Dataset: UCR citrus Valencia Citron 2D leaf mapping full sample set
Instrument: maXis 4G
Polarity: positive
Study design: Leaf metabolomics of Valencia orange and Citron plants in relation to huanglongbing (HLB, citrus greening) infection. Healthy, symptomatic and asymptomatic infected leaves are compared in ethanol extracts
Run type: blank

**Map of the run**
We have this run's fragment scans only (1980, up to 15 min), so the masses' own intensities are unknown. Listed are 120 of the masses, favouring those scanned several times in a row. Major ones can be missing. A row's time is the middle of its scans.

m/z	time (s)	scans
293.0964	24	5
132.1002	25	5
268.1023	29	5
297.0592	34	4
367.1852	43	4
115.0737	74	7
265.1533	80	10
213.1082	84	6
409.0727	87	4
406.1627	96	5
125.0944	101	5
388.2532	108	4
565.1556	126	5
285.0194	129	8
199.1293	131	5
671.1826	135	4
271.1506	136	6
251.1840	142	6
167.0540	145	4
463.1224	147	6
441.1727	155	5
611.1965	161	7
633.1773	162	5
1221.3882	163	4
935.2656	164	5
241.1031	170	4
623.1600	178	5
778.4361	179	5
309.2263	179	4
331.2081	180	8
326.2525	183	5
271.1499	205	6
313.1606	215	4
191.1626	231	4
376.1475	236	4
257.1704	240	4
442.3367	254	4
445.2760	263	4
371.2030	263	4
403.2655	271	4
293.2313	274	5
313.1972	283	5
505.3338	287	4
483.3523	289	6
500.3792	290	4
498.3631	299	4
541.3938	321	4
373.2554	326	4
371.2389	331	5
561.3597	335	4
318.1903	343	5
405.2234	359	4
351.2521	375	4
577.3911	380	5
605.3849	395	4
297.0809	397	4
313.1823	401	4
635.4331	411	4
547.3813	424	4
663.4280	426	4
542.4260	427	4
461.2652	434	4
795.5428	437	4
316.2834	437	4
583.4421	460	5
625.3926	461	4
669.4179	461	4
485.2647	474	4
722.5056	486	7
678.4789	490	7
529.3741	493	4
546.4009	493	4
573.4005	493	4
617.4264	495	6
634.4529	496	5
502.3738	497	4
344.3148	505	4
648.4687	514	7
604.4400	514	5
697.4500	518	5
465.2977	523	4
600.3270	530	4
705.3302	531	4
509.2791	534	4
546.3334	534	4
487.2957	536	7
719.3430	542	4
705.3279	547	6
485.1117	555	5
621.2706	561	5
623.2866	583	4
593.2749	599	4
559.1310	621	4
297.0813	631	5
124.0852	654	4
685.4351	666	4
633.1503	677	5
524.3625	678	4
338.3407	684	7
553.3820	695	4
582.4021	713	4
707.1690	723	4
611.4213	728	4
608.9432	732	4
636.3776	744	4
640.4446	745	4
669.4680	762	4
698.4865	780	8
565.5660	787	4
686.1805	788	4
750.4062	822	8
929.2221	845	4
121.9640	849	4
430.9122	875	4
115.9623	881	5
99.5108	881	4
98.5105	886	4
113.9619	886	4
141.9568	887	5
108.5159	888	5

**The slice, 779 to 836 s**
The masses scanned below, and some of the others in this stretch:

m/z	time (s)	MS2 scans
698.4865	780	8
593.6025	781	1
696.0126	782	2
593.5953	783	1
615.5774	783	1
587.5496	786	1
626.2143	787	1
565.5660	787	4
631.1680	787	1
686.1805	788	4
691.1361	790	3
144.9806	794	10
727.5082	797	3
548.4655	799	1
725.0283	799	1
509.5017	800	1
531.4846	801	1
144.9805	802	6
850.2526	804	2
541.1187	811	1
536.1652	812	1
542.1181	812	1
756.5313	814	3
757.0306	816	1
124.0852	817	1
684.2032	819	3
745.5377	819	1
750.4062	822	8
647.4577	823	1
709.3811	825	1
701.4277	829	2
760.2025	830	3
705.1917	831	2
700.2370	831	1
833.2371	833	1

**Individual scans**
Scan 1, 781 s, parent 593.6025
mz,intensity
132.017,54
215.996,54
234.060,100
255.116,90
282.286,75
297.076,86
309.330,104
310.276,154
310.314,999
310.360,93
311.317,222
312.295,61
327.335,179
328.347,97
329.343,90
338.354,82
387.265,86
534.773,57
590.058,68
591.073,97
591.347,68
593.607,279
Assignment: Ion formula probably C38H77N2O2+. A better scan would help confirm this. Much of the strong signal is not assigned to this ion.

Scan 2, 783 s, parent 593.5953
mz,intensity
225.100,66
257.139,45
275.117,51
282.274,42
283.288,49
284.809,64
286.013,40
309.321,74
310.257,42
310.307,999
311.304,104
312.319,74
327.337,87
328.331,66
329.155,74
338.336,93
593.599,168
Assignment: [M+H]+ of C38H76N2O2; a weak lead is CCCCCCCCCCCCCCCCCC(=O)NCCNC(=O)CCCCCCCCCCCCCCCCC or something close to it.
Assigned peaks:
  593.599 C38H77N2O2+ (precursor)
  327.337 C20H43N2O+
  311.304 C19H39N2O+
  310.307 C20H40NO+

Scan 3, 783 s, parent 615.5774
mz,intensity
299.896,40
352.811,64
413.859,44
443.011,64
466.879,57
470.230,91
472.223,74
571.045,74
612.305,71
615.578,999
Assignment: Appears at about the same time as scan 2, and the two masses fit one molecule, C38H76N2O2, as [M+H]+ there and [M+Na]+ here. The ion is then C38H76N2NaO2+.

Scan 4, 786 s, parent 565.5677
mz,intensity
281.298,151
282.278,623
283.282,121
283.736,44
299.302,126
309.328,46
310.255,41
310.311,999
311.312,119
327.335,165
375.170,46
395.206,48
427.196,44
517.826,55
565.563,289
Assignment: Likely N-[2-(hexadecanoylamino)ethyl]octadecanamide, CCCCCCCCCCCCCCCCCC(=O)NCCNC(=O)CCCCCCCCCCCCCCC or a close isomer (C36H72N2O2, [M+H]+). A better scan would help confirm this.
Assigned peaks:
  565.563 C36H73N2O2+ (precursor)
  327.335 C20H43N2O+
  310.311 C20H40NO+
  282.278 C18H36NO+

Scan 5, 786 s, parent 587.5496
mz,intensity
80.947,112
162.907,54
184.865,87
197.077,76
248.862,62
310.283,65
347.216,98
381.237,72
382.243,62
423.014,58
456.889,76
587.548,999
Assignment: Appears at about the same time as scan 4, and the two masses fit one molecule, C36H72N2O2, as [M+H]+ there and [M+Na]+ here. So this ion is probably C36H72N2NaO2+.

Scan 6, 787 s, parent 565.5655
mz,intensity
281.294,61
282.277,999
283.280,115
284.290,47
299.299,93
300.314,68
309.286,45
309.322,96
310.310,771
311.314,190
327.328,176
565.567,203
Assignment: Likely N-[2-(hexadecanoylamino)ethyl]octadecanamide, CCCCCCCCCCCCCCCCCC(=O)NCCNC(=O)CCCCCCCCCCCCCCC or a close isomer (C36H72N2O2, [M+H]+). A better scan would help confirm this.
Assigned peaks:
  565.567 C36H73N2O2+ (precursor)
  310.310 C20H40NO+
  282.277 C18H36NO+
  281.294 C18H37N2+

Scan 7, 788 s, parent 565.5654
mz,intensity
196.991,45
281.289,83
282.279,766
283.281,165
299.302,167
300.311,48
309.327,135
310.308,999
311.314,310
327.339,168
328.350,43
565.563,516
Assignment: Likely N-[2-(hexadecanoylamino)ethyl]octadecanamide, CCCCCCCCCCCCCCCCCC(=O)NCCNC(=O)CCCCCCCCCCCCCCC or a close isomer (C36H72N2O2, [M+H]+).
Assigned peaks:
  565.563 C36H73N2O2+ (precursor)
  327.339 C20H43N2O+
  310.308 C20H40NO+
  309.327 C20H41N2+
  282.279 C18H36NO+

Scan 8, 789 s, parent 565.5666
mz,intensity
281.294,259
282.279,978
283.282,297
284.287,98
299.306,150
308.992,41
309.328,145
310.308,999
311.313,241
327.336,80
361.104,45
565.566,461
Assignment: Likely N-[2-(hexadecanoylamino)ethyl]octadecanamide, CCCCCCCCCCCCCCCCCC(=O)NCCNC(=O)CCCCCCCCCCCCCCC or a close isomer (C36H72N2O2, [M+H]+).
Assigned peaks:
  565.566 C36H73N2O2+ (precursor)
  327.336 C20H43N2O+
  310.308 C20H40NO+
  309.328 C20H41N2+
  299.306 C18H39N2O+
  282.279 C18H36NO+
  281.294 C18H37N2+

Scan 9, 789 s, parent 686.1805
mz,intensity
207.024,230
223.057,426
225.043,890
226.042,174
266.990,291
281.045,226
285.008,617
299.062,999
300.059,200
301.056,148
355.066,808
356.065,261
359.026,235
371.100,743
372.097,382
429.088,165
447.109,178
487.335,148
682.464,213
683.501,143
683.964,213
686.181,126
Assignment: Likely siloxane background ion. A better scan would help confirm this.

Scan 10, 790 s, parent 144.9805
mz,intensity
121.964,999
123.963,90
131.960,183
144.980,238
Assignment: Likely inorganic or metal-containing ion. A better scan would help confirm this.

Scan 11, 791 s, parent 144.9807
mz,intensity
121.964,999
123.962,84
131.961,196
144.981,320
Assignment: Likely inorganic or metal-containing ion.

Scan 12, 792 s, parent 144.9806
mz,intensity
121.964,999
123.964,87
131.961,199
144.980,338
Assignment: Likely inorganic or metal-containing ion.

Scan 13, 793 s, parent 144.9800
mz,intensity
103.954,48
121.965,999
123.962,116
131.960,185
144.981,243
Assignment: Likely inorganic or metal-containing ion.

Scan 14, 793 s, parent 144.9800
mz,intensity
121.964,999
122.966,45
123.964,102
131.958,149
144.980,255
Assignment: Likely inorganic or metal-containing ion. A better scan would help confirm this.

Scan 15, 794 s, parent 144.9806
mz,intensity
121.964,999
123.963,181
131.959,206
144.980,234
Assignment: Likely inorganic or metal-containing ion. A better scan would help confirm this.

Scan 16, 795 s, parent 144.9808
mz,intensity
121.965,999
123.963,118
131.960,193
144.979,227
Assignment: Likely inorganic or metal-containing ion.

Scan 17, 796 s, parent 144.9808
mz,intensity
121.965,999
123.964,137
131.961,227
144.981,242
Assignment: Likely inorganic or metal-containing ion.

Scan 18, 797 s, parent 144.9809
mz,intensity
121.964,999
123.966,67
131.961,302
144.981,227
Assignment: Likely inorganic or metal-containing ion.

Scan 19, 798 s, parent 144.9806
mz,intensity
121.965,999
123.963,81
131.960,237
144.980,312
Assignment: Likely inorganic or metal-containing ion. A better scan would help confirm this.

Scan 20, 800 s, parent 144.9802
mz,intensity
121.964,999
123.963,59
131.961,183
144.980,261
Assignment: Likely inorganic or metal-containing ion. A better scan would help confirm this.

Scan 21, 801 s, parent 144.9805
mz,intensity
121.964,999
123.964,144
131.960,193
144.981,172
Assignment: Likely inorganic or metal-containing ion.

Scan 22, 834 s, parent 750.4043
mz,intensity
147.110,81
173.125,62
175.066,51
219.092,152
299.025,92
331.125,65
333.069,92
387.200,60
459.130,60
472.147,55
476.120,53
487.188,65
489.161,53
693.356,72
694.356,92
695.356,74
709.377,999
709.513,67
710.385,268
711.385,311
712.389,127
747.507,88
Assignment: Level 4: C42H50F2N9O2+.
Assigned peaks:
  709.377 C40H47F2N8O2+ (loss of C2H3N)
  695.356 C39H45F2N8O2+ (loss of C3H5N)
  476.120 C29H16F2N3O2+
  175.066 C10H8FN2+

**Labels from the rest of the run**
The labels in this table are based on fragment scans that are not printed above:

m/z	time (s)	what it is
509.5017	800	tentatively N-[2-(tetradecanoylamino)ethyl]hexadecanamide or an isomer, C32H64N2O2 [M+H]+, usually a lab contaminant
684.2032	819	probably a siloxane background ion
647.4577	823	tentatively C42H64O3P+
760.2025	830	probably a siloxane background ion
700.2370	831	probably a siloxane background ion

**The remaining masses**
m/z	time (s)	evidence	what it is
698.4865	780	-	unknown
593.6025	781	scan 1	tentatively C38H77N2O2+ (the spectrum may be mixed)
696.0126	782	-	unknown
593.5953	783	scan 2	tentatively CCCCCCCCCCCCCCCCCC(=O)NCCNC(=O)CCCCCCCCCCCCCCCCC or an isomer, C38H76N2O2 [M+H]+, usually a lab contaminant
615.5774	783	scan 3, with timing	probably [M+Na]+ of the molecule that gives 593.5953 (C38H76N2O2), usually a lab contaminant
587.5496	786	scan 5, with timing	probably [M+Na]+ of the molecule that gives 565.5660 (likely N-[2-(hexadecanoylamino)ethyl]octadecanamide or an isomer), usually a lab contaminant
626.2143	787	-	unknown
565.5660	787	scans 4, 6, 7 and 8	likely N-[2-(hexadecanoylamino)ethyl]octadecanamide or an isomer, C36H72N2O2 [M+H]+, usually a lab contaminant
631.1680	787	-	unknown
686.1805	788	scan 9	probably a siloxane background ion
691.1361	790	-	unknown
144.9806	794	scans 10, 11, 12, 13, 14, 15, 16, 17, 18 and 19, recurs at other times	probably an inorganic or metal-containing ion (perhaps background, or a peak's tail)
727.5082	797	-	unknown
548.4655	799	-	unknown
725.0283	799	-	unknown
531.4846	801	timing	probably [M+Na]+ of the molecule that gives 509.5017 (C32H64N2O2), usually a lab contaminant
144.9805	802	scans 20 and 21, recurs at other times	probably an inorganic or metal-containing ion (perhaps background, or a peak's tail)
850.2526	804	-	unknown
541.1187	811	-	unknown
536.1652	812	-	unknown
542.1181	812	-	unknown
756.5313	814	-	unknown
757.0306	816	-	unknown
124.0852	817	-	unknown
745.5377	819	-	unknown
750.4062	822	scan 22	C42H50F2N9O2+
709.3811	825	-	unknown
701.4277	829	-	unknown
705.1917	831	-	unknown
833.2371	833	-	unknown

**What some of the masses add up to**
- At 783 s, 2 masses probably come from one molecule, tentatively CCCCCCCCCCCCCCCCCC(=O)NCCNC(=O)CCCCCCCCCCCCCCCCC or an isomer (C38H76N2O2), usually a lab contaminant: 593.5953 [M+H]+ and 615.5774 [M+Na]+.
- At 787 s, 2 masses probably come from one molecule, likely N-[2-(hexadecanoylamino)ethyl]octadecanamide or an isomer (C36H72N2O2), usually a lab contaminant: 565.5660 [M+H]+ and 587.5496 [M+Na]+.
- At 800 s, 2 masses probably come from one molecule, tentatively N-[2-(tetradecanoylamino)ethyl]hexadecanamide or an isomer (C32H64N2O2), usually a lab contaminant: 509.5017 [M+H]+ and 531.4846 [M+Na]+.